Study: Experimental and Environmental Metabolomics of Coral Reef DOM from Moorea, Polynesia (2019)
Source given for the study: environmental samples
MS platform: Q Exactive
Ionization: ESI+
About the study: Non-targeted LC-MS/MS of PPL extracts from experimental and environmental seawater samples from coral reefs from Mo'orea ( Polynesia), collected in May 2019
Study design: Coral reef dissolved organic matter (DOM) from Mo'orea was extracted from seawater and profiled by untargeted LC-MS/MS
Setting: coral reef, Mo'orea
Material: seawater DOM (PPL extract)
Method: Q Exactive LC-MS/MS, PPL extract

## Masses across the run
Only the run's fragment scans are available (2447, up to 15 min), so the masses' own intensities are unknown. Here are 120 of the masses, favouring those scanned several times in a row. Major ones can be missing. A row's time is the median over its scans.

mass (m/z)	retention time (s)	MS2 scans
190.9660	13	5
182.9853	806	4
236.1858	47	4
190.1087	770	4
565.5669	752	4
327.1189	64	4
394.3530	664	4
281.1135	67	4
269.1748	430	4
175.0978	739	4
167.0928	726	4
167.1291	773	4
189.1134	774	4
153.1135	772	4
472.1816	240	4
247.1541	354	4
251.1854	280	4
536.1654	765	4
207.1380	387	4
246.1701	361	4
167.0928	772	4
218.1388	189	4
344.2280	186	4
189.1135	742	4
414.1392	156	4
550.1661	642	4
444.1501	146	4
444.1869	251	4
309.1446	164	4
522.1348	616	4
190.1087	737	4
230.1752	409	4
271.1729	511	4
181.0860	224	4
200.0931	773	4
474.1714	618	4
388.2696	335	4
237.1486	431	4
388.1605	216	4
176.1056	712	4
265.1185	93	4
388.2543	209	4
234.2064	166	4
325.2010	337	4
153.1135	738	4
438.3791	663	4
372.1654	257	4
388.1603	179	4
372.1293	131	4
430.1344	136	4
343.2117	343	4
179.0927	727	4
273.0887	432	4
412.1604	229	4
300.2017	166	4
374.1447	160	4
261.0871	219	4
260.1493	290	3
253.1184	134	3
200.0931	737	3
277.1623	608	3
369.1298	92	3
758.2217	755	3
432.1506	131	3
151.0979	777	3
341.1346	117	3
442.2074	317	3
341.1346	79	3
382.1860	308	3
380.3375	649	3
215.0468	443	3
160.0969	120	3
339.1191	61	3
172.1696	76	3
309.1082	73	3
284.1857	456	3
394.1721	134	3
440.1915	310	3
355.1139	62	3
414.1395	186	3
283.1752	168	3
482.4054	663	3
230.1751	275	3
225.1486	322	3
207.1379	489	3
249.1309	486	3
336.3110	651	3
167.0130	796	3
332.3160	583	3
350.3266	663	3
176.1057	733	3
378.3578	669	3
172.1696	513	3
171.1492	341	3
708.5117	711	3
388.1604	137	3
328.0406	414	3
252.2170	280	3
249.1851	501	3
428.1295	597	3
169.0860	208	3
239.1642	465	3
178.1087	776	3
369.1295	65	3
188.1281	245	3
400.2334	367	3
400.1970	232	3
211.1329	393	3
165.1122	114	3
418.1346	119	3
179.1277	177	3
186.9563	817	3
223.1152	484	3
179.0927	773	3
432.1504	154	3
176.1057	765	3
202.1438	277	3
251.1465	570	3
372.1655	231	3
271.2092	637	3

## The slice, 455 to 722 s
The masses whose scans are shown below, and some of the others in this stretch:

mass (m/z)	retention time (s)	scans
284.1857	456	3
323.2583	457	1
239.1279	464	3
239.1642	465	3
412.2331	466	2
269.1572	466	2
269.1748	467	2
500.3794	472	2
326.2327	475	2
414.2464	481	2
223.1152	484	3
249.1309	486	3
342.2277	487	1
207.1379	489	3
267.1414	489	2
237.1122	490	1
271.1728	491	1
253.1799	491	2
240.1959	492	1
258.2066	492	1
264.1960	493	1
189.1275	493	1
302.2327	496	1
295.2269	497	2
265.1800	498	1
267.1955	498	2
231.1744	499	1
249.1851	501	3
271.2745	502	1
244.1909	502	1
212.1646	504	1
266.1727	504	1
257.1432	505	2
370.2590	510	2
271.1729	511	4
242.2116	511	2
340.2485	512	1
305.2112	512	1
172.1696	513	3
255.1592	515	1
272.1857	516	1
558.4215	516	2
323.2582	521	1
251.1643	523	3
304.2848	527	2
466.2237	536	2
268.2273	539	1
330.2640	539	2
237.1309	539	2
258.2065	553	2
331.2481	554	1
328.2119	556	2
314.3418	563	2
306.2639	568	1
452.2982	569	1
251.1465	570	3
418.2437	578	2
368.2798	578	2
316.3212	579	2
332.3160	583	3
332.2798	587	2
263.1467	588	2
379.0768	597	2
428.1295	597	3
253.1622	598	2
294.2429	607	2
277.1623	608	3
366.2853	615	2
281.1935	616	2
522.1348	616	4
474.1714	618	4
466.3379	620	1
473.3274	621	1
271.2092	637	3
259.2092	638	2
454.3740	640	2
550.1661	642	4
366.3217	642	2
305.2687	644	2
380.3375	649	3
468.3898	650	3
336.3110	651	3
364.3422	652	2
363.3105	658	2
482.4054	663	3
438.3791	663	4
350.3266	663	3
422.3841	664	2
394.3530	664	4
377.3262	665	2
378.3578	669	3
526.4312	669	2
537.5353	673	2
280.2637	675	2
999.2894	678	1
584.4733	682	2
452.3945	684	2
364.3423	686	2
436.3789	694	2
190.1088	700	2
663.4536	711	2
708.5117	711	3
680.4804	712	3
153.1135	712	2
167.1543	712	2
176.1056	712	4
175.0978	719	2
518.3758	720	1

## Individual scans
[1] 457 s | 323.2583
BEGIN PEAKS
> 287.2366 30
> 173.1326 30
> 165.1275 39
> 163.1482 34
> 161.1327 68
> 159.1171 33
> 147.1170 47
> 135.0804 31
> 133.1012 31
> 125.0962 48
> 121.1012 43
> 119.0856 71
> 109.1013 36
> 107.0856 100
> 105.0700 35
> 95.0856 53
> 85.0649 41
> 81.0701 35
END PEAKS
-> Composition C20H35O3+; not identified further. Confidence 1.00.
Fragment ions:
- 81.0701 = C6H9+
- 85.0649 = C5H9O+
- 95.0856 = C7H11+
- 105.0700 = C8H9+
- 107.0856 = C8H11+
- 109.1013 = C8H13+
- 119.0856 = C9H11+
- 121.1012 = C9H13+
- 125.0962 = C8H13O+ (C12H22O2 lost)
- 133.1012 = C10H13+ (C10H22O3 lost)
- 135.0804 = C9H11O+ (C11H24O2 lost)
- 147.1170 = C11H15+ (C9H20O3 lost)
- 159.1171 = C12H15+
- 161.1327 = C12H17+ (C8H18O3 lost)
- 163.1482 = C12H19+ (C8H16O3 lost)
- 165.1275 = C11H17O+ (C9H18O2 lost)
- 173.1326 = C13H17+
- 287.2366 = C20H31O+ (2 H2O lost)

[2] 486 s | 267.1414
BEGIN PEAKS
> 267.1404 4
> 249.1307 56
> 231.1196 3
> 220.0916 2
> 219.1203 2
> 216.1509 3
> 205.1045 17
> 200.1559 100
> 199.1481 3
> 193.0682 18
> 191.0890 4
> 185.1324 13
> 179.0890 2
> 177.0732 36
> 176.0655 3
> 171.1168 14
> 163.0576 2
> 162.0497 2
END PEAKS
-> Composition C15H23O2S+; not identified further. Confidence 0.97.
Fragment ions:
- 171.1168 = C13H15+
- 177.0732 = C11H13S+ (C4H10O2 lost)
- 185.1324 = C14H17+
- 193.0682 = C11H13OS+ (C4H10O lost)
- 200.1559 = C15H20+•
- 205.1045 = C13H17S+ (C2H6O2 lost)
- 249.1307 = C15H21OS+ (H2O lost)
- 267.1404 = C15H23O2S+ precursor

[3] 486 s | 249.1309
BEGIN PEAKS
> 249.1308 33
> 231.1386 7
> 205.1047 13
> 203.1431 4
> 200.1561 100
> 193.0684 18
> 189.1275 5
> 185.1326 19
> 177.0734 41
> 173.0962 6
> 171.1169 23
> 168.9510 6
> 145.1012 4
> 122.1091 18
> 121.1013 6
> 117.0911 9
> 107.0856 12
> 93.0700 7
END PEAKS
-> Tentative composition C15H21OS+. Confidence 0.89.
Fragment ions:
- 93.0700 = C7H9+ (C8H12OS lost)
- 107.0856 = C8H11+ (C7H10OS lost)
- 121.1013 = C9H13+ (C6H8OS lost)
- 145.1012 = C11H13+ (C4H8OS lost)
- 171.1169 = C13H15+ (C2H6OS lost)
- 173.0962 = C12H13O+ (C3H8S lost)
- 177.0734 = C11H13S+ (C4H8O lost)
- 185.1326 = C14H17+ (CH4OS lost)
- 189.1275 = C13H17O+ (C2H4S lost)
- 193.0684 = C11H13OS+ (C4H8 lost)
- 200.1561 = C15H20+•
- 203.1431 = C14H19O+ (CH2S lost)
- 205.1047 = C13H17S+ (C2H4O lost)
- 249.1308 = C15H21OS+ precursor

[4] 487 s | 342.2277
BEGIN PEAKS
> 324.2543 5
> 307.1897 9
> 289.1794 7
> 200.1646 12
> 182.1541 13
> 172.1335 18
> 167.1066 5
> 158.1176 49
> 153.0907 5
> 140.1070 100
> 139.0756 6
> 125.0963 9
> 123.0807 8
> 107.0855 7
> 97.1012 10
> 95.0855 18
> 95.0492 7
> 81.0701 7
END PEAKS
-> Composition C18H32NO5+; not identified further. Confidence 1.00.
Fragment ions:
- 81.0701 = C6H9+
- 95.0492 = C6H7O+
- 95.0855 = C7H11+
- 97.1012 = C7H13+
- 107.0855 = C8H11+
- 123.0807 = C8H11O+
- 125.0963 = C8H13O+
- 139.0756 = C8H11O2+
- 140.1070 = C8H14NO+
- 153.0907 = C9H13O2+ (C9H19NO3 lost)
- 158.1176 = C8H16NO2+ (C10H16O3 lost)
- 167.1066 = C10H15O2+ (C8H17NO3 lost)
- 172.1335 = C9H18NO2+ (C9H14O3 lost)
- 182.1541 = C11H20NO+ (C7H12O4 lost)
- 200.1646 = C11H22NO2+ (C7H10O3 lost)
- 289.1794 = C18H25O3+ (2 H2O + NH3 lost)
- 307.1897 = C18H27O4+ (H2O + NH3 lost)

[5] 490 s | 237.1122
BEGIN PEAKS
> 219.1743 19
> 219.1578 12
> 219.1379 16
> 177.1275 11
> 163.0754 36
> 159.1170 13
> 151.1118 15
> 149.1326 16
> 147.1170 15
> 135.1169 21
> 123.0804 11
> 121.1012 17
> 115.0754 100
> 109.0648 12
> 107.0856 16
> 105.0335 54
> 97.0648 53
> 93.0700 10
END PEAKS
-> C13H17O4+; most likely C13H16O4 as [M+H]+. No structure assigned. Confidence 0.96. Likely class: Benzene and substituted derivatives.
Fragment ions:
- 93.0700 = C7H9+ (C6H8O4 lost)
- 97.0648 = C6H9O+ (C7H8O3 lost)
- 105.0335 = C7H5O+ (C6H12O3 lost)
- 107.0856 = C8H11+ (C5H6O4 lost)
- 109.0648 = C7H9O+ (C6H8O3 lost)
- 115.0754 = C6H11O2+ (C7H6O2 lost)
- 121.1012 = C9H13+ (C4H4O4 lost)
- 123.0804 = C8H11O+ (C5H6O3 lost)
- 135.1169 = C10H15+ (C3H2O4 lost)
- 147.1170 = C11H15+ (C2H2O4 lost)
- 149.1326 = C11H17+ (C2O4 lost)
- 151.1118 = C10H15O+ (C3H2O3 lost)
- 159.1170 = C12H15+ (CH2O4 lost)
- 163.0754 = C10H11O2+ (C3H6O2 lost)

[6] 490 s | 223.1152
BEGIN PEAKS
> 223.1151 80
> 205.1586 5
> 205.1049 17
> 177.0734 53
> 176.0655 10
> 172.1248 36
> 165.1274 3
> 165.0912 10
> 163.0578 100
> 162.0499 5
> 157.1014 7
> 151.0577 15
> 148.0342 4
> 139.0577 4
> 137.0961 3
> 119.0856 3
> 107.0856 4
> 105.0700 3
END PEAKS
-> Composition C13H19OS+; not identified further. Confidence 1.00. Likely class: Thiophenols.
Fragment ions:
- 107.0856 = C8H11+ (C5H8OS lost)
- 139.0577 = C8H11S+ (C5H8O lost)
- 151.0577 = C9H11S+ (C4H8O lost)
- 157.1014 = C12H13+
- 163.0578 = C10H11S+ (C3H8O lost)
- 172.1248 = C13H16+•
- 176.0655 = C11H12S+•
- 177.0734 = C11H13S+ (C2H6O lost)
- 205.1049 = C13H17S+ (H2O lost)
- 223.1151 = C13H19OS+ precursor

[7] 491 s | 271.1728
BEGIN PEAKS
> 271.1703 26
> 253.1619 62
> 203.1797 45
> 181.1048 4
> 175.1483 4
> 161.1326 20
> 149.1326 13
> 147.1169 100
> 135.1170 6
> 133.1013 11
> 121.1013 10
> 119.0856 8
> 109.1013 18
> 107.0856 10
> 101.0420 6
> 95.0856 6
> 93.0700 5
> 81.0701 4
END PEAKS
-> Composition C15H27O2S+; not identified further. Confidence 0.91.
Fragment ions:
- 93.0700 = C7H9+ (C8H18O2S lost)
- 95.0856 = C7H11+ (C8H16O2S lost)
- 101.0420 = C5H9S+ (C10H18O2 lost)
- 107.0856 = C8H11+ (C7H16O2S lost)
- 109.1013 = C8H13+ (C7H14O2S lost)
- 119.0856 = C9H11+
- 121.1013 = C9H13+ (C6H14O2S lost)
- 133.1013 = C10H13+
- 135.1170 = C10H15+ (C5H12O2S lost)
- 147.1169 = C11H15+
- 149.1326 = C11H17+ (C4H10O2S lost)
- 161.1326 = C12H17+
- 181.1048 = C11H17S+ (C4H10O2 lost)
- 203.1797 = C15H23+
- 253.1619 = C15H25OS+ (H2O lost)
- 271.1703 = C15H27O2S+ precursor

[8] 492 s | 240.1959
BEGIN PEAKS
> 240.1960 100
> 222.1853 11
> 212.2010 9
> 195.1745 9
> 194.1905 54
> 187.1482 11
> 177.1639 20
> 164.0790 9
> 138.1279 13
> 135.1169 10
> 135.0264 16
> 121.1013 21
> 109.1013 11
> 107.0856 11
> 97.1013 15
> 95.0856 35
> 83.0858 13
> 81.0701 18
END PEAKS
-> Composition C14H26NO2+; not identified further. Confidence 1.00.
Fragment ions:
- 81.0701 = C6H9+ (C8H17NO2 lost)
- 83.0858 = C6H11+ (C8H15NO2 lost)
- 95.0856 = C7H11+ (C7H15NO2 lost)
- 97.1013 = C7H13+ (C7H13NO2 lost)
- 107.0856 = C8H11+ (C6H15NO2 lost)
- 109.1013 = C8H13+ (C6H13NO2 lost)
- 121.1013 = C9H13+ (C5H13NO2 lost)
- 135.1169 = C10H15+ (C4H11NO2 lost)
- 138.1279 = C9H16N+ (C5H10O2 lost)
- 177.1639 = C13H21+ (CH5NO2 lost)
- 187.1482 = C14H19+ (2 H2O + NH3 lost)
- 194.1905 = C13H24N+ (CH2O2 lost)
- 195.1745 = C13H23O+ (CH3NO lost)
- 212.2010 = C13H26NO+ (CO lost)
- 222.1853 = C14H24NO+ (H2O lost)
- 240.1960 = C14H26NO2+ precursor

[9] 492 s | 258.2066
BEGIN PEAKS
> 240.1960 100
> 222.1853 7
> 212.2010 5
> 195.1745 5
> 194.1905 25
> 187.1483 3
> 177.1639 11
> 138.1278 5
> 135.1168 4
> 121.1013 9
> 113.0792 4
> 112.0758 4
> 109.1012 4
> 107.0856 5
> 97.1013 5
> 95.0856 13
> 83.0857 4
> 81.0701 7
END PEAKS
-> C14H28NO3+; most likely C14H27NO3 as [M+H]+. No structure assigned. Confidence 1.00. Likely class: Fatty Acyls.
Fragment ions:
- 81.0701 = C6H9+ (C8H19NO3 lost)
- 83.0857 = C6H11+ (C8H17NO3 lost)
- 95.0856 = C7H11+ (C7H17NO3 lost)
- 97.1013 = C7H13+ (C7H15NO3 lost)
- 107.0856 = C8H11+
- 109.1012 = C8H13+ (C6H15NO3 lost)
- 112.0758 = C6H10NO+ (C8H18O2 lost)
- 121.1013 = C9H13+
- 135.1168 = C10H15+
- 138.1278 = C9H16N+ (C5H12O3 lost)
- 177.1639 = C13H21+
- 194.1905 = C13H24N+ (CH2O2 + H2O lost)
- 195.1745 = C13H23O+ (CH5NO2 lost)
- 212.2010 = C13H26NO+ (CH2O2 lost)
- 222.1853 = C14H24NO+ (2 H2O lost)
- 240.1960 = C14H26NO2+ (H2O lost)
Candidates for C14H27NO3 [M+H]+, with the chance of each:
- 0.12 14-amino-14-oxotetradecanoic acid, NC(=O)CCCCCCCCCCCCC(=O)O (in silico)
- 0.06 14-amino-7-oxotetradecanoic acid, NCCCCCCCC(=O)CCCCCC(=O)O
- 0.82 something else

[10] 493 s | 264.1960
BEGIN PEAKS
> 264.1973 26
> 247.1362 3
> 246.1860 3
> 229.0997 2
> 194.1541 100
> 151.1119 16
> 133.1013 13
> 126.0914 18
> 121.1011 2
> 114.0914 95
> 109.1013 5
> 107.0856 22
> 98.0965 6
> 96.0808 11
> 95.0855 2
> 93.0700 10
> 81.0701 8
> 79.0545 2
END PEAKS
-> Composition C16H26NO2+; not identified further. Confidence 1.00.
Fragment ions:
- 81.0701 = C6H9+ (C10H17NO2 lost)
- 93.0700 = C7H9+ (C9H17NO2 lost)
- 96.0808 = C6H10N+ (C10H16O2 lost)
- 98.0965 = C6H12N+ (C10H14O2 lost)
- 107.0856 = C8H11+ (C8H15NO2 lost)
- 109.1013 = C8H13+ (C8H13NO2 lost)
- 114.0914 = C6H12NO+ (C10H14O lost)
- 126.0914 = C7H12NO+ (C9H14O lost)
- 133.1013 = C10H13+ (C6H13NO2 lost)
- 151.1119 = C10H15O+ (C6H11NO lost)
- 194.1541 = C12H20NO+ (C4H6O lost)
- 264.1973 = C16H26NO2+ precursor

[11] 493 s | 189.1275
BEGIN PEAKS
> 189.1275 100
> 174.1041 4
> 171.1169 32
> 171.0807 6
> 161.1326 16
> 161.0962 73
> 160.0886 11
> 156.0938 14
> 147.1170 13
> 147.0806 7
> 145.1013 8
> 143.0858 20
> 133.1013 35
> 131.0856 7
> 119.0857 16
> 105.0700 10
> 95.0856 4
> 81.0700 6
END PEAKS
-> Composition C13H17O+; not identified further. Confidence 1.00.
Fragment ions:
- 81.0700 = C6H9+ (C7H8O lost)
- 95.0856 = C7H11+ (C6H6O lost)
- 105.0700 = C8H9+ (C5H8O lost)
- 119.0857 = C9H11+ (C4H6O lost)
- 131.0856 = C10H11+ (C3H6O lost)
- 133.1013 = C10H13+ (C3H4O lost)
- 143.0858 = C11H11+ (C2H6O lost)
- 145.1013 = C11H13+ (C2H4O lost)
- 147.0806 = C10H11O+ (C3H6 lost)
- 147.1170 = C11H15+ (C2H2O lost)
- 156.0938 = C12H12+•
- 160.0886 = C11H12O+•
- 161.0962 = C11H13O+ (C2H4 lost)
- 161.1326 = C12H17+ (CO lost)
- 171.1169 = C13H15+ (H2O lost)
- 189.1275 = C13H17O+ precursor

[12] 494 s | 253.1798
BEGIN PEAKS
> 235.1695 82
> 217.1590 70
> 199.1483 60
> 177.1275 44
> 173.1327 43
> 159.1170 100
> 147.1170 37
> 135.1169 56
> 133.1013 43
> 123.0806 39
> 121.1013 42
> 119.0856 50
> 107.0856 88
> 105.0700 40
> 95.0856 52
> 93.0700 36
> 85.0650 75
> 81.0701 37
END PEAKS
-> Composition C15H25O3+; not identified further. Confidence 1.00.
Fragment ions:
- 81.0701 = C6H9+ (C9H16O3 lost)
- 85.0650 = C5H9O+ (C10H16O2 lost)
- 93.0700 = C7H9+ (C8H16O3 lost)
- 95.0856 = C7H11+ (C8H14O3 lost)
- 105.0700 = C8H9+ (C7H16O3 lost)
- 107.0856 = C8H11+ (C7H14O3 lost)
- 119.0856 = C9H11+ (C6H14O3 lost)
- 121.1013 = C9H13+ (C6H12O3 lost)
- 123.0806 = C8H11O+ (C7H14O2 lost)
- 133.1013 = C10H13+ (C5H12O3 lost)
- 135.1169 = C10H15+ (C5H10O3 lost)
- 147.1170 = C11H15+ (C4H10O3 lost)
- 159.1170 = C12H15+
- 173.1327 = C13H17+
- 177.1275 = C12H17O+ (C3H8O2 lost)
- 199.1483 = C15H19+ (3 H2O lost)
- 217.1590 = C15H21O+ (2 H2O lost)
- 235.1695 = C15H23O2+ (H2O lost)

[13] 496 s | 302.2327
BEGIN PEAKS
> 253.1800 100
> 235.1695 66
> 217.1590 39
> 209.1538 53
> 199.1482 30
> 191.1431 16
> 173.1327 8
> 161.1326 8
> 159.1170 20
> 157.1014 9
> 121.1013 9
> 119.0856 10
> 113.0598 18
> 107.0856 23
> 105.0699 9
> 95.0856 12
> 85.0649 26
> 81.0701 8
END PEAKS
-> Composition C16H32NO4+; not identified further. Confidence 0.99.
Fragment ions:
- 81.0701 = C6H9+
- 85.0649 = C5H9O+
- 95.0856 = C7H11+
- 105.0699 = C8H9+
- 107.0856 = C8H11+
- 113.0598 = C6H9O2+ (C10H23NO2 lost)
- 119.0856 = C9H11+
- 121.1013 = C9H13+
- 157.1014 = C12H13+
- 159.1170 = C12H15+
- 161.1326 = C12H17+
- 173.1327 = C13H17+
- 191.1431 = C13H19O+
- 199.1482 = C15H19+
- 209.1538 = C13H21O2+
- 217.1590 = C15H21O+
- 235.1695 = C15H23O2+
- 253.1800 = C15H25O3+

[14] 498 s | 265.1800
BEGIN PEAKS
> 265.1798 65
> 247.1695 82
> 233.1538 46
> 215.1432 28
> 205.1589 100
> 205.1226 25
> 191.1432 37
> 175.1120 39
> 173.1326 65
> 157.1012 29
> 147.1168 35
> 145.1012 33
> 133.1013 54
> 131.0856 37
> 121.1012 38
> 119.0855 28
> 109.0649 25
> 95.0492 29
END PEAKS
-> Composition C16H25O3+; not identified further. Confidence 1.00.
Fragment ions:
- 95.0492 = C6H7O+ (C10H18O2 lost)
- 109.0649 = C7H9O+ (C9H16O2 lost)
- 119.0855 = C9H11+ (C7H14O3 lost)
- 121.1012 = C9H13+ (C7H12O3 lost)
- 131.0856 = C10H11+ (C6H14O3 lost)
- 133.1013 = C10H13+ (C6H12O3 lost)
- 145.1012 = C11H13+ (C5H12O3 lost)
- 147.1168 = C11H15+ (C5H10O3 lost)
- 173.1326 = C13H17+ (C3H8O3 lost)
- 175.1120 = C12H15O+ (C4H10O2 lost)
- 191.1432 = C13H19O+ (C3H6O2 lost)
- 205.1226 = C13H17O2+ (C3H8O lost)
- 205.1589 = C14H21O+ (C2H4O2 lost)
- 215.1432 = C15H19O+
- 233.1538 = C15H21O2+ (CH4O lost)
- 247.1695 = C16H23O2+ (H2O lost)
- 265.1798 = C16H25O3+ precursor

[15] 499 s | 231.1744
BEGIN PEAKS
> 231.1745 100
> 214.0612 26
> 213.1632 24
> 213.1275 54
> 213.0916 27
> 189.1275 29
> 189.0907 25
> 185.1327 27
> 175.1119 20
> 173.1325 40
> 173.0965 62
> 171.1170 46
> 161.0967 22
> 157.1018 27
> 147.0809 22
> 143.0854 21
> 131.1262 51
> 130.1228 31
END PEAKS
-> Composition C16H23O+; not identified further. Confidence 0.98.
Fragment ions:
- 143.0854 = C11H11+ (C5H12O lost)
- 147.0809 = C10H11O+ (C6H12 lost)
- 157.1018 = C12H13+ (C4H10O lost)
- 161.0967 = C11H13O+ (C5H10 lost)
- 171.1170 = C13H15+ (C3H8O lost)
- 173.0965 = C12H13O+ (C4H10 lost)
- 173.1325 = C13H17+ (C3H6O lost)
- 175.1119 = C12H15O+ (C4H8 lost)
- 185.1327 = C14H17+ (C2H6O lost)
- 189.1275 = C13H17O+ (C3H6 lost)
- 213.1632 = C16H21+ (H2O lost)
- 231.1745 = C16H23O+ precursor

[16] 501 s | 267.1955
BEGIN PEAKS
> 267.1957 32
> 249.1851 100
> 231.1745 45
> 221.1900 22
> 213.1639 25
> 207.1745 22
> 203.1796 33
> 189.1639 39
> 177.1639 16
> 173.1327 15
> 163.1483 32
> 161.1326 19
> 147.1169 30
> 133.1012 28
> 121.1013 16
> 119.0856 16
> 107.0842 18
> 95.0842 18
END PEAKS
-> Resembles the [M+H-H2O]+ spectrum of 12,15-dihydroxy-7-methyl-8-oxabicyclo[11.3.0]hexadeca-2,10-dien-9-one (CC1CCCC=CC2CC(O)CC2C(O)C=CC(=O)O1, m/z 263.1642); the precursor differs by +H4. Ion formula C16H27O3+. The formula is firmer than the structure.
Fragment ions:
- 119.0856 = C9H11+ (C7H16O3 lost)
- 121.1013 = C9H13+ (C7H14O3 lost)
- 133.1012 = C10H13+ (C6H14O3 lost)
- 147.1169 = C11H15+ (C5H12O3 lost)
- 161.1326 = C12H17+ (C4H10O3 lost)
- 163.1483 = C12H19+ (C4H8O3 lost)
- 173.1327 = C13H17+
- 177.1639 = C13H21+ (C3H6O3 lost)
- 189.1639 = C14H21+ (C2H6O3 lost)
- 203.1796 = C15H23+ (CH2O2 + H2O lost)
- 207.1745 = C14H23O+ (C2H4O2 lost)
- 213.1639 = C16H21+ (3 H2O lost)
- 221.1900 = C15H25O+ (CH2O2 lost)
- 231.1745 = C16H23O+ (2 H2O lost)
- 249.1851 = C16H25O2+ (H2O lost)
- 267.1957 = C16H27O3+ precursor

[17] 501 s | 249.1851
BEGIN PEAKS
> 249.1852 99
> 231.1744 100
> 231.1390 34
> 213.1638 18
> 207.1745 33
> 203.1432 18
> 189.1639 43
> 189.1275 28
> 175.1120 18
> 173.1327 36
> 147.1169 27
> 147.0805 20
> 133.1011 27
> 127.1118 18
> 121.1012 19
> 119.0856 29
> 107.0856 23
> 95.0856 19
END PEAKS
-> Composition C16H25O2+; not identified further. Confidence 1.00.
Fragment ions:
- 95.0856 = C7H11+ (C9H14O2 lost)
- 107.0856 = C8H11+ (C8H14O2 lost)
- 119.0856 = C9H11+ (C7H14O2 lost)
- 121.1012 = C9H13+ (C7H12O2 lost)
- 127.1118 = C8H15O+ (C8H10O lost)
- 133.1011 = C10H13+ (C6H12O2 lost)
- 147.0805 = C10H11O+ (C6H14O lost)
- 147.1169 = C11H15+ (C5H10O2 lost)
- 173.1327 = C13H17+ (C3H8O2 lost)
- 175.1120 = C12H15O+ (C4H10O lost)
- 189.1275 = C13H17O+ (C3H8O lost)
- 189.1639 = C14H21+ (C2H4O2 lost)
- 203.1432 = C14H19O+ (C2H6O lost)
- 207.1745 = C14H23O+ (C2H2O lost)
- 213.1638 = C16H21+ (2 H2O lost)
- 231.1744 = C16H23O+ (H2O lost)
- 249.1852 = C16H25O2+ precursor

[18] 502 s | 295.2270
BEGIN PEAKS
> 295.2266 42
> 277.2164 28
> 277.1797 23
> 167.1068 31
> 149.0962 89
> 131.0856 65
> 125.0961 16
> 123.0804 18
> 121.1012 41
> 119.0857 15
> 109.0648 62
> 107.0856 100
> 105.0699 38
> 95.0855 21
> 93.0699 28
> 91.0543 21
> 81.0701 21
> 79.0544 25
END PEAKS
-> Level 3: related to FA 18:4;O, with +H2 (+2.0157 Da). Likely C18H30O3, observed as [M+H]+. Treat the relationship as a lead only.
Fragment ions:
- 79.0544 = C6H7+
- 81.0701 = C6H9+
- 91.0543 = C7H7+
- 93.0699 = C7H9+
- 95.0855 = C7H11+
- 105.0699 = C8H9+ (C10H22O3 lost)
- 107.0856 = C8H11+ (C10H20O3 lost)
- 109.0648 = C7H9O+ (C11H22O2 lost)
- 119.0857 = C9H11+ (C9H20O3 lost)
- 121.1012 = C9H13+ (C9H18O3 lost)
- 123.0804 = C8H11O+ (C10H20O2 lost)
- 125.0961 = C8H13O+ (C10H18O2 lost)
- 131.0856 = C10H11+
- 149.0962 = C10H13O+ (C8H18O2 lost)
- 277.2164 = C18H29O2+ (H2O lost)
- 295.2266 = C18H31O3+ precursor

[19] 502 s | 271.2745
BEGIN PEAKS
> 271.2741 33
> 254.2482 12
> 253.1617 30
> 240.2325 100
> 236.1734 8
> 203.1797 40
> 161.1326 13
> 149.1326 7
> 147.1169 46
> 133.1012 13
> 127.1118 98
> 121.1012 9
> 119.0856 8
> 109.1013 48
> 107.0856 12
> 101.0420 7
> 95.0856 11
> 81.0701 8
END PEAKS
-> C16H35N2O+; most likely C16H34N2O as [M+H]+. No structure assigned. Confidence 0.96.
Fragment ions:
- 81.0701 = C6H9+
- 95.0856 = C7H11+
- 107.0856 = C8H11+
- 109.1013 = C8H13+
- 119.0856 = C9H11+
- 121.1012 = C9H13+
- 127.1118 = C8H15O+ (C8H20N2 lost)
- 133.1012 = C10H13+
- 147.1169 = C11H15+
- 149.1326 = C11H17+
- 240.2325 = C15H30NO+ (CH5N lost)
- 254.2482 = C16H32NO+ (NH3 lost)
- 271.2741 = C16H35N2O+ precursor
Candidates for C16H34N2O [M+H]+, with the chance of each:
- 0.10 N-[3-(methylamino)propyl]dodecanamide, CCCCCCCCCCCC(=O)NCCCNC
- 0.04 N-(3-aminopropyl)-N-methyldodecanamide, CCCCCCCCCCCC(=O)N(C)CCCN
- 0.86 something else

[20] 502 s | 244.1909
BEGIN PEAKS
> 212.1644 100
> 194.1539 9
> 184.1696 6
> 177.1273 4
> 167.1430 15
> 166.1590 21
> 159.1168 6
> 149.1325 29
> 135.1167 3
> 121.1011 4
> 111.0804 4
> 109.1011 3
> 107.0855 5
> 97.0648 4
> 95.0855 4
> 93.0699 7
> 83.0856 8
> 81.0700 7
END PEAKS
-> C13H26NO3+; most likely C13H25NO3 as [M+H]+. No structure assigned. Confidence 1.00. Likely class: Fatty Acyls.
Fragment ions:
- 81.0700 = C6H9+ (C7H17NO3 lost)
- 83.0856 = C6H11+ (C7H15NO3 lost)
- 93.0699 = C7H9+
- 107.0855 = C8H11+
- 149.1325 = C11H17+
- 159.1168 = C12H15+
- 166.1590 = C11H20N+ (C2H6O3 lost)
- 167.1430 = C11H19O+ (C2H7NO2 lost)
- 177.1273 = C12H17O+
- 184.1696 = C11H22NO+ (C2H4O2 lost)
- 194.1539 = C12H20NO+
- 212.1644 = C12H22NO2+ (CH4O lost)

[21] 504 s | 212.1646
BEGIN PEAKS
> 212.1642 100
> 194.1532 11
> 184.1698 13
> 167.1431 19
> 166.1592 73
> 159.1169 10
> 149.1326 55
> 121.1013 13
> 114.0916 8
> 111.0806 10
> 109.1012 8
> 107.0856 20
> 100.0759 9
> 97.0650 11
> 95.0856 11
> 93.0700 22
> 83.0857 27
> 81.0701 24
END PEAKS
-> Composition C12H22NO2+; not identified further. Confidence 1.00.
Fragment ions:
- 81.0701 = C6H9+ (C6H13NO2 lost)
- 83.0857 = C6H11+ (C6H11NO2 lost)
- 93.0700 = C7H9+ (C5H13NO2 lost)
- 95.0856 = C7H11+ (C5H11NO2 lost)
- 97.0650 = C6H9O+ (C6H13NO lost)
- 100.0759 = C5H10NO+ (C7H12O lost)
- 107.0856 = C8H11+ (C4H11NO2 lost)
- 109.1012 = C8H13+ (C4H9NO2 lost)
- 111.0806 = C7H11O+ (C5H11NO lost)
- 114.0916 = C6H12NO+ (C6H10O lost)
- 121.1013 = C9H13+ (C3H9NO2 lost)
- 149.1326 = C11H17+ (CH5NO2 lost)
- 159.1169 = C12H15+ (2 H2O + NH3 lost)
- 166.1592 = C11H20N+ (CH2O2 lost)
- 167.1431 = C11H19O+ (CH3NO lost)
- 184.1698 = C11H22NO+ (CO lost)
- 194.1532 = C12H20NO+ (H2O lost)
- 212.1642 = C12H22NO2+ precursor

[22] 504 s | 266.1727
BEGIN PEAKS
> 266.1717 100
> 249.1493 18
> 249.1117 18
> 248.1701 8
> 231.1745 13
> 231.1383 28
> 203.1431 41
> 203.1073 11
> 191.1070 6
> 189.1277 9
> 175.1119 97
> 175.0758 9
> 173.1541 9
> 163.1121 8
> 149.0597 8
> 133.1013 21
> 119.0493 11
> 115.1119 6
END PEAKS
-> Comes out with scan 20, and together they fit one molecule, C13H25NO3, as [M+H]+ there and [M+Na]+ here. So this ion is probably C13H25NNaO3+.
Fragment ions:
- 115.1119 = C7H15O+ (C6H10NNaO2 lost)
- 119.0493 = C8H7O+
- 133.1013 = C10H13+
- 163.1121 = C11H15O+
- 173.1541 = C10H21O2+ (C3H4NNaO lost)
- 175.1119 = C12H15O+
- 189.1277 = C13H17O+
- 266.1717 = C13H25NNaO3+ precursor

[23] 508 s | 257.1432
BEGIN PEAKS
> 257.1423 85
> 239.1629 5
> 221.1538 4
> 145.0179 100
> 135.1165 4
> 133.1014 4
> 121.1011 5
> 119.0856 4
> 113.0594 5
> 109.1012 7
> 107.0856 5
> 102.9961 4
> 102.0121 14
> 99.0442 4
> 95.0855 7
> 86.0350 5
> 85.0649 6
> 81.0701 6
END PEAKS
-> C11H21N4OS+; most likely C11H20N4OS as [M+H]+. No structure assigned. Confidence 0.92.
Fragment ions:
- 81.0701 = C6H9+ (C5H12N4OS lost)
- 85.0649 = C5H9O+ (C6H12N4S lost)
- 95.0855 = C7H11+ (C4H10N4OS lost)
- 107.0856 = C8H11+ (C3H10N4OS lost)
- 109.1012 = C8H13+ (C3H8N4OS lost)
- 119.0856 = C9H11+ (C2H10N4OS lost)
- 121.1011 = C9H13+ (C2H8N4OS lost)
- 257.1423 = C11H21N4OS+ precursor

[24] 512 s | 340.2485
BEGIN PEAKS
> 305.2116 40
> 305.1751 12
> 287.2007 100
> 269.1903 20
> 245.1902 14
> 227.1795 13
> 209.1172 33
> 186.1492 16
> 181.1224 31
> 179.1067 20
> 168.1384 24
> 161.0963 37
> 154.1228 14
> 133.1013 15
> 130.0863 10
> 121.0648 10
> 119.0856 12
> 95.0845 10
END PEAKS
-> Composition C19H34NO4+; not identified further. Confidence 1.00.
Fragment ions:
- 119.0856 = C9H11+
- 121.0648 = C8H9O+
- 133.1013 = C10H13+
- 154.1228 = C9H16NO+ (C10H18O3 lost)
- 161.0963 = C11H13O+
- 168.1384 = C10H18NO+ (C9H16O3 lost)
- 179.1067 = C11H15O2+ (C8H19NO2 lost)
- 181.1224 = C11H17O2+ (C8H17NO2 lost)
- 186.1492 = C10H20NO2+ (C9H14O2 lost)
- 209.1172 = C12H17O3+ (C7H17NO lost)
- 227.1795 = C17H23+
- 245.1902 = C17H25O+
- 269.1903 = C19H25O+
- 287.2007 = C19H27O2+ (2 H2O + NH3 lost)
- 305.2116 = C19H29O3+ (H2O + NH3 lost)

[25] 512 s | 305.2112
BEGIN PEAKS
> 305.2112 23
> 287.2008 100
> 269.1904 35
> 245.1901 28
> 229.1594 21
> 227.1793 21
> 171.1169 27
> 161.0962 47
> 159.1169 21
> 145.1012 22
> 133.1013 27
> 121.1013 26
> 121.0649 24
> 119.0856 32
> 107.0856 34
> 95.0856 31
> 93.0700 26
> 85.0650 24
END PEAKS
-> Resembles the [M+H]+ spectrum of nandrolone (CC12CCC3C4=C(CCC3C1CCC2O)CC(=O)CC4, m/z 275.2006); the precursor differs by +CH2O. Ion C19H29O3+, neutral C19H28O3. The link is tentative.
Fragment ions:
- 93.0700 = C7H9+
- 95.0856 = C7H11+
- 107.0856 = C8H11+ (C11H18O3 lost)
- 119.0856 = C9H11+ (C10H18O3 lost)
- 121.0649 = C8H9O+ (C11H20O2 lost)
- 121.1013 = C9H13+ (C10H16O3 lost)
- 133.1013 = C10H13+ (C9H16O3 lost)
- 145.1012 = C11H13+ (C8H16O3 lost)
- 159.1169 = C12H15+ (C7H14O3 lost)
- 161.0962 = C11H13O+ (C8H16O2 lost)
- 171.1169 = C13H15+ (C6H14O3 lost)
- 229.1594 = C16H21O+ (C3H8O2 lost)
- 269.1904 = C19H25O+ (2 H2O lost)
- 287.2008 = C19H27O2+ (H2O lost)
- 305.2112 = C19H29O3+ precursor

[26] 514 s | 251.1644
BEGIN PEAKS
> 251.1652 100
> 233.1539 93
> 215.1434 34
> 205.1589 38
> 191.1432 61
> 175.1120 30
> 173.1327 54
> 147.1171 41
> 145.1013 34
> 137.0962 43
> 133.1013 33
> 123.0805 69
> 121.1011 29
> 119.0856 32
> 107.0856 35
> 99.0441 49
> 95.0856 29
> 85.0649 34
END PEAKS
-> Composition C15H23O3+; not identified further. Confidence 1.00.
Fragment ions:
- 85.0649 = C5H9O+ (C10H14O2 lost)
- 95.0856 = C7H11+ (C8H12O3 lost)
- 99.0441 = C5H7O2+ (C10H16O lost)
- 107.0856 = C8H11+ (C7H12O3 lost)
- 119.0856 = C9H11+ (C6H12O3 lost)
- 121.1011 = C9H13+ (C6H10O3 lost)
- 123.0805 = C8H11O+ (C7H12O2 lost)
- 133.1013 = C10H13+ (C5H10O3 lost)
- 137.0962 = C9H13O+ (C6H10O2 lost)
- 145.1013 = C11H13+ (C4H10O3 lost)
- 147.1171 = C11H15+ (C4H8O3 lost)
- 173.1327 = C13H17+ (C2H6O3 lost)
- 175.1120 = C12H15O+ (C3H8O2 lost)
- 191.1432 = C13H19O+ (C2H4O2 lost)
- 205.1589 = C14H21O+ (CH2O2 lost)
- 215.1434 = C15H19O+ (2 H2O lost)
- 233.1539 = C15H21O2+ (H2O lost)
- 251.1652 = C15H23O3+ precursor

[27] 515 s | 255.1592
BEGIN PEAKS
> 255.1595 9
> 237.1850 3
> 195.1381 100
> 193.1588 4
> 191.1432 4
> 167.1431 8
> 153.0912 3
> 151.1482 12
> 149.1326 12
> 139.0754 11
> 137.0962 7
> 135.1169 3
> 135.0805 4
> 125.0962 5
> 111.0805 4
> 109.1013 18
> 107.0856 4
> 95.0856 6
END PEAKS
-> Composition C14H23O4+; not identified further. Confidence 0.99.
Fragment ions:
- 95.0856 = C7H11+ (C7H12O4 lost)
- 109.1013 = C8H13+ (C6H10O4 lost)
- 125.0962 = C8H13O+ (C6H10O3 lost)
- 135.0805 = C9H11O+ (C5H12O3 lost)
- 137.0962 = C9H13O+ (C5H10O3 lost)
- 139.0754 = C8H11O2+ (C6H12O2 lost)
- 149.1326 = C11H17+ (C3H6O4 lost)
- 151.1482 = C11H19+ (C3H4O4 lost)
- 167.1431 = C11H19O+ (C3H4O3 lost)
- 191.1432 = C13H19O+ (CH2O2 + H2O lost)
- 193.1588 = C13H21O+ (CH2O3 lost)
- 195.1381 = C12H19O2+ (C2H4O2 lost)
- 255.1595 = C14H23O4+ precursor

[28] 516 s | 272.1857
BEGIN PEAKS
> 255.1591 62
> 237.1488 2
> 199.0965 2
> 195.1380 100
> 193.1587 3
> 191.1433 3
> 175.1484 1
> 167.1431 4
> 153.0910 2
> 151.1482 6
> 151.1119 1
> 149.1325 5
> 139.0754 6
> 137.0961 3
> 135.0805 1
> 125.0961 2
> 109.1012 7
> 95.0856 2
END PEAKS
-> Composition C14H26NO4+; not identified further. Confidence 1.00.
Fragment ions:
- 109.1012 = C8H13+ (C6H13NO4 lost)
- 139.0754 = C8H11O2+ (C6H15NO2 lost)
- 149.1325 = C11H17+ (C3H9NO4 lost)
- 151.1482 = C11H19+ (C3H7NO4 lost)
- 195.1380 = C12H19O2+ (C2H7NO2 lost)
- 255.1591 = C14H23O4+ (NH3 lost)

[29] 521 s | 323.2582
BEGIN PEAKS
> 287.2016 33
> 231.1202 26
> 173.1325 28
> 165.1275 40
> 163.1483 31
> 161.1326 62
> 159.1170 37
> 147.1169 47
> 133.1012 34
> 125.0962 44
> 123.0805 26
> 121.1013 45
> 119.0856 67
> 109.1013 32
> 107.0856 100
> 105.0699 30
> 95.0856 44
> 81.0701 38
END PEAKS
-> Composition C20H35O3+; not identified further. Confidence 1.00.
Fragment ions:
- 81.0701 = C6H9+
- 95.0856 = C7H11+
- 105.0699 = C8H9+
- 107.0856 = C8H11+
- 109.1013 = C8H13+
- 119.0856 = C9H11+
- 121.1013 = C9H13+
- 123.0805 = C8H11O+
- 125.0962 = C8H13O+ (C12H22O2 lost)
- 133.1012 = C10H13+ (C10H22O3 lost)
- 147.1169 = C11H15+ (C9H20O3 lost)
- 159.1170 = C12H15+
- 161.1326 = C12H17+ (C8H18O3 lost)
- 163.1483 = C12H19+ (C8H16O3 lost)
- 165.1275 = C11H17O+ (C9H18O2 lost)
- 173.1325 = C13H17+

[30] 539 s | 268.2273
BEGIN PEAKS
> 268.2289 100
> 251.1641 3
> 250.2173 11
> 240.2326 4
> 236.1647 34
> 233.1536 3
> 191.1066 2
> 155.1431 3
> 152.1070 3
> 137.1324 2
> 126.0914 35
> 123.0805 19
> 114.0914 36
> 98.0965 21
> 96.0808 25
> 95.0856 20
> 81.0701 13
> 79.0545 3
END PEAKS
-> Composition C16H30NO2+; not identified further. Confidence 0.99.
Fragment ions:
- 79.0545 = C6H7+ (C10H23NO2 lost)
- 81.0701 = C6H9+ (C10H21NO2 lost)
- 95.0856 = C7H11+ (C9H19NO2 lost)
- 96.0808 = C6H10N+ (C10H20O2 lost)
- 98.0965 = C6H12N+ (C10H18O2 lost)
- 114.0914 = C6H12NO+ (C10H18O lost)
- 123.0805 = C8H11O+ (C8H19NO lost)
- 126.0914 = C7H12NO+ (C9H18O lost)
- 137.1324 = C10H17+ (C6H13NO2 lost)
- 152.1070 = C9H14NO+ (C7H16O lost)
- 155.1431 = C10H19O+ (C6H11NO lost)
- 240.2326 = C15H30NO+ (CO lost)
- 250.2173 = C16H28NO+ (H2O lost)
- 268.2289 = C16H30NO2+ precursor

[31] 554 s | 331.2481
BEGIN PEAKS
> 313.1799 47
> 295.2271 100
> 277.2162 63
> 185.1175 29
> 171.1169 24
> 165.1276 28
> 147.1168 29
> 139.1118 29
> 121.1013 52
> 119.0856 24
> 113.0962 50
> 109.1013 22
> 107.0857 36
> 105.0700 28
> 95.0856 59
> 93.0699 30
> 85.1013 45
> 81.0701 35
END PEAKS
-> C18H35O5+; most likely C18H34O5 as [M+H]+. No structure assigned. Confidence 0.93.
Fragment ions:
- 81.0701 = C6H9+
- 85.1013 = C6H13+
- 93.0699 = C7H9+
- 95.0856 = C7H11+
- 105.0700 = C8H9+
- 107.0857 = C8H11+
- 109.1013 = C8H13+
- 113.0962 = C7H13O+
- 119.0856 = C9H11+
- 121.1013 = C9H13+
- 139.1118 = C9H15O+ (C9H20O4 lost)
- 147.1168 = C11H15+
- 165.1276 = C11H17O+
- 171.1169 = C13H15+
- 185.1175 = C10H17O3+ (C8H18O2 lost)
- 277.2162 = C18H29O2+ (3 H2O lost)
- 295.2271 = C18H31O3+ (2 H2O lost)

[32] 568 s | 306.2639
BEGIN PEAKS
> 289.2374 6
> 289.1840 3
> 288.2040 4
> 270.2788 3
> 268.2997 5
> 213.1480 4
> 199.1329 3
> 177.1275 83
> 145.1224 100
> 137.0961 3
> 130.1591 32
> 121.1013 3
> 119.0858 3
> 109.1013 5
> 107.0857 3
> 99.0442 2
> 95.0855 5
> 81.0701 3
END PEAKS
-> Tentative composition C16H36NO4+. This scan alone may not settle the call. Confidence 0.74.
Fragment ions:
- 95.0855 = C7H11+
- 109.1013 = C8H13+
- 145.1224 = C8H17O2+ (C8H19NO2 lost)
- 289.2374 = C16H33O4+ (NH3 lost)

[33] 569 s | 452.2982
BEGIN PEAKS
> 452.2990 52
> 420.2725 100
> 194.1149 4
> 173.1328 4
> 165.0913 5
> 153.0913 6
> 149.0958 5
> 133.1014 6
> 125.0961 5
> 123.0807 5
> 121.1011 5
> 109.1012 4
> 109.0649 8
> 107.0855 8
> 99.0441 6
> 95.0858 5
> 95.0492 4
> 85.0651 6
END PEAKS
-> C23H43NNaO6+; most likely C23H43NO6 as [M+Na]+. No structure assigned. Confidence 0.89.
Fragment ions:
- 85.0651 = C5H9O+
- 95.0492 = C6H7O+
- 95.0858 = C7H11+
- 99.0441 = C5H7O2+
- 107.0855 = C8H11+
- 109.0649 = C7H9O+
- 109.1012 = C8H13+
- 121.1011 = C9H13+
- 123.0807 = C8H11O+
- 125.0961 = C8H13O+
- 133.1014 = C10H13+
- 149.0958 = C10H13O+
- 153.0913 = C9H13O2+
- 165.0913 = C10H13O2+
- 173.1328 = C13H17+
- 194.1149 = C9H17NNaO2+
- 420.2725 = C22H39NNaO5+ (CH4O lost)
- 452.2990 = C23H43NNaO6+ precursor

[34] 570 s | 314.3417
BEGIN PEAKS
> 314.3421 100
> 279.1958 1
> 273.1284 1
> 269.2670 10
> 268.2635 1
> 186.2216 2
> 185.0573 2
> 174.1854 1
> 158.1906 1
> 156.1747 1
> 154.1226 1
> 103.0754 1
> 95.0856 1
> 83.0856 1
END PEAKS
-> Tentative composition C20H44NO+. This scan alone may not settle the call.

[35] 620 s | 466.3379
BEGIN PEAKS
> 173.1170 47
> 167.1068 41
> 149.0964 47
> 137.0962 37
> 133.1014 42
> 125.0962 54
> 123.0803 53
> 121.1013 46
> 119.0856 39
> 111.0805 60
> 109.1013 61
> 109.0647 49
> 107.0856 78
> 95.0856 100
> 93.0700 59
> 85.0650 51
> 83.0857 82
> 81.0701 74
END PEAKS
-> Tentative composition C23H48NO8+. Another ion of the same compound would help confirm this. Confidence 0.86.
Fragment ions:
- 81.0701 = C6H9+
- 83.0857 = C6H11+
- 85.0650 = C5H9O+
- 93.0700 = C7H9+
- 95.0856 = C7H11+
- 107.0856 = C8H11+
- 109.0647 = C7H9O+
- 109.1013 = C8H13+
- 111.0805 = C7H11O+
- 119.0856 = C9H11+
- 121.1013 = C9H13+
- 123.0803 = C8H11O+
- 125.0962 = C8H13O+
- 133.1014 = C10H13+
- 137.0962 = C9H13O+
- 149.0964 = C10H13O+
- 167.1068 = C10H15O2+
- 173.1170 = C9H17O3+

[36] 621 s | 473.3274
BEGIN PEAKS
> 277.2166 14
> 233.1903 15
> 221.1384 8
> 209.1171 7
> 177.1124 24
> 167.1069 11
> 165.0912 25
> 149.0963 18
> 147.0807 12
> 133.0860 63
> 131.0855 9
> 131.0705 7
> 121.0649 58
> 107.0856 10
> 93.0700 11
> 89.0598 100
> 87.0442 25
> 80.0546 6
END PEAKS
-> Fragments with one fitting formula: 167.1069 C10H15O2+, 165.0912 C10H13O2+, 149.0963 C10H13O+, 133.0860 C6H13O3+, 131.0855 C10H11+, 131.0705 C6H11O3+, 121.0649 C8H9O+, 107.0856 C8H11+, 93.0700 C7H9+, 89.0598 C4H9O2+, 87.0442 C4H7O2+. Commonly read as 133.0860 (polyethylene glycol unit), 89.0598 (polyethylene glycol unit), though other structures fit. No formula scored well. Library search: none.

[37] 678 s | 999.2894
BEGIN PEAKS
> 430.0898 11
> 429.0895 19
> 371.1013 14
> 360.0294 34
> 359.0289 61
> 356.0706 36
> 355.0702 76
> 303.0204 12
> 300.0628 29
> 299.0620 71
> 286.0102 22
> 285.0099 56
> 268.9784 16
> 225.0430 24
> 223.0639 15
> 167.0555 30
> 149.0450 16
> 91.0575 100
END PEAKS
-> Likely siloxane background ion. Confidence 0.95.

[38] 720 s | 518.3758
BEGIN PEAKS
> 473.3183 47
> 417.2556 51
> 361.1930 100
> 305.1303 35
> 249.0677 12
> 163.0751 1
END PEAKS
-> Losses from the precursor: C2H7N to 473.3183. Tentative formulas, best first: C31H53NO3P+, score 0.36. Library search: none.

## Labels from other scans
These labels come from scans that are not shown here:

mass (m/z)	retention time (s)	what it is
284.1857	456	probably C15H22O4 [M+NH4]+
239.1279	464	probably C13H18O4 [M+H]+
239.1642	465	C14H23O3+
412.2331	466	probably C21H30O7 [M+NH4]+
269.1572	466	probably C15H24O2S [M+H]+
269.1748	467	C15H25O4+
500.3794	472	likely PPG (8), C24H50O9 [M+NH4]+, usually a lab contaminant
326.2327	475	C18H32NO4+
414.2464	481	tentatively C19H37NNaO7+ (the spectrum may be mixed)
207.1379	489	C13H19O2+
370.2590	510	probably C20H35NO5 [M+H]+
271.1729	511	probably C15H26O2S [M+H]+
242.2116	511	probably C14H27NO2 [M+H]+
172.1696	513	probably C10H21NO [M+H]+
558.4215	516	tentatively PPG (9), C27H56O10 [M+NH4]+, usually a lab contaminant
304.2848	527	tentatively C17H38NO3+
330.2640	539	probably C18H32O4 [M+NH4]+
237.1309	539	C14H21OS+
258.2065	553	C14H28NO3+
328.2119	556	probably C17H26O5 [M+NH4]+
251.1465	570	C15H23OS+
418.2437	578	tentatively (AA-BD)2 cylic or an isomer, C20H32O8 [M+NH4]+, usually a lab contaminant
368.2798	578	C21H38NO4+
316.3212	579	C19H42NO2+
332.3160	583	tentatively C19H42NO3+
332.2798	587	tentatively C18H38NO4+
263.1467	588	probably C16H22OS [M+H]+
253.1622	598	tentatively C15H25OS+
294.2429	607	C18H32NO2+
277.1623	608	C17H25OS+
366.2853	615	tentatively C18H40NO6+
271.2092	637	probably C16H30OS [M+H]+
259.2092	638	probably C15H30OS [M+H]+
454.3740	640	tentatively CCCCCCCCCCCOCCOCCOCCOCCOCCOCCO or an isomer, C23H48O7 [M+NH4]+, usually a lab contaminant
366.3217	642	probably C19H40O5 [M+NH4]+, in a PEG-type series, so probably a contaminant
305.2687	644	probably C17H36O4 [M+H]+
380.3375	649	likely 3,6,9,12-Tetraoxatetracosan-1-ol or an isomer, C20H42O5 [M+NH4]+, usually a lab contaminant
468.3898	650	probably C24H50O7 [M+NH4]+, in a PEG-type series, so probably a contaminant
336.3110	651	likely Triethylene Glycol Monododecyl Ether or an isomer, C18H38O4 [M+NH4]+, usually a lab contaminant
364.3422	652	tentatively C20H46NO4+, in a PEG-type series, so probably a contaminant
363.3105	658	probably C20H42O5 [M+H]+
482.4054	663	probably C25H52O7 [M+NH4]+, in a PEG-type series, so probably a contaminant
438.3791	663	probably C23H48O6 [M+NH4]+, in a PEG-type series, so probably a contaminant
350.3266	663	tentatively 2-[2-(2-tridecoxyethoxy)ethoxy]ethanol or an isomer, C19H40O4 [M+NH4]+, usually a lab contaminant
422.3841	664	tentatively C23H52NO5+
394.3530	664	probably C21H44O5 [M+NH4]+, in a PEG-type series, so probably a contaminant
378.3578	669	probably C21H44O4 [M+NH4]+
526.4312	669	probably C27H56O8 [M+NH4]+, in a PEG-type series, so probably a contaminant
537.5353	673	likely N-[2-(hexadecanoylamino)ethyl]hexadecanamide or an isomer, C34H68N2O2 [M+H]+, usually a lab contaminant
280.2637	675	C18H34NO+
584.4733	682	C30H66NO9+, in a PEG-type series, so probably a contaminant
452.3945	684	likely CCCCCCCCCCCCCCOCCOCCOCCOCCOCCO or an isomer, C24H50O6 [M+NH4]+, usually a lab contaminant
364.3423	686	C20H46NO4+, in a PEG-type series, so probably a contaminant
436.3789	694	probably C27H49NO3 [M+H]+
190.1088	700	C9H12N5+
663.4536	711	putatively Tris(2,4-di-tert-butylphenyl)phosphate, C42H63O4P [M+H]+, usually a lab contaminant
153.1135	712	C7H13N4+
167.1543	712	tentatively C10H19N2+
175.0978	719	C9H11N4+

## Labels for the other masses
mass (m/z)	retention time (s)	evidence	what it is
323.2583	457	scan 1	C20H35O3+
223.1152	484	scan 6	C13H19OS+
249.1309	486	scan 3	tentatively C15H21OS+
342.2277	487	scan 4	C18H32NO5+
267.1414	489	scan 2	C15H23O2S+
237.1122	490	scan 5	probably C13H16O4 [M+H]+
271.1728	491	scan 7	C15H27O2S+
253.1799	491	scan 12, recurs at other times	C15H25O3+ (perhaps background, or a peak's tail)
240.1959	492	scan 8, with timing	probably [M+H-H2O]+ of the molecule that gives 258.2066 (C14H27NO3)
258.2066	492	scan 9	probably C14H27NO3 [M+H]+
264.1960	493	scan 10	C16H26NO2+
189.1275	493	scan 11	C13H17O+
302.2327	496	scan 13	C16H32NO4+
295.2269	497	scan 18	probably C18H30O3 [M+H]+
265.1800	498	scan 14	C16H25O3+
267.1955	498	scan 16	C16H27O3+
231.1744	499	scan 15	C16H23O+
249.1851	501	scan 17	C16H25O2+
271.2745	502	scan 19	probably C16H34N2O [M+H]+
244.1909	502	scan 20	probably C13H25NO3 [M+H]+
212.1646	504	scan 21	C12H22NO2+
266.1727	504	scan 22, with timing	probably [M+Na]+ of the molecule that gives 244.1909 (C13H25NO3)
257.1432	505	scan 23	probably C11H20N4OS [M+H]+
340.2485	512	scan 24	C19H34NO4+
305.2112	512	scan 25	probably C19H28O3 [M+H]+
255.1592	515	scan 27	C14H23O4+
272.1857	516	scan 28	C14H26NO4+
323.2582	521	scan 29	C20H35O3+
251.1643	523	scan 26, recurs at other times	C15H23O3+ (perhaps background, or a peak's tail)
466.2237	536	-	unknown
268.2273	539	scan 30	C16H30NO2+
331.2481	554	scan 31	probably C18H34O5 [M+H]+
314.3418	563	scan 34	tentatively C20H44NO+
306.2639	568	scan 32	tentatively C16H36NO4+
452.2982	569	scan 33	probably C23H43NO6 [M+Na]+
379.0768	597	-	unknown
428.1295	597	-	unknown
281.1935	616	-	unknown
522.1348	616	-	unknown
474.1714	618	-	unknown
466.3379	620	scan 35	tentatively C23H48NO8+
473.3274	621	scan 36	unknown
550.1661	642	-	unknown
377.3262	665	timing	probably [M+H]+ of the molecule that gives 394.3530 (C21H44O5), in a PEG-type series, so probably a contaminant
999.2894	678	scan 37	probably a siloxane background ion
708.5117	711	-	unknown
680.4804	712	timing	probably [M+NH4]+ of the molecule that gives 663.4536 (putatively Tris(2,4-di-tert-butylphenyl)phosphate), usually a lab contaminant
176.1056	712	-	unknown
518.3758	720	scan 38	unknown

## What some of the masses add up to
- At 492 s, 2 masses probably come from one molecule, C14H27NO3: 258.2066 [M+H]+ and 240.1959 [M+H-H2O]+.
- At 502 s, 2 masses probably come from one molecule, C13H25NO3: 244.1909 [M+H]+ and 266.1727 [M+Na]+.
- At 664 s, 2 masses probably come from one molecule, C21H44O5, in a PEG-type series, so probably a contaminant: 394.3530 [M+NH4]+ and 377.3262 [M+H]+.
- At 711 s, 2 masses probably come from one molecule, putatively Tris(2,4-di-tert-butylphenyl)phosphate (C42H63O4P), usually a lab contaminant: 663.4536 [M+H]+ and 680.4804 [M+NH4]+.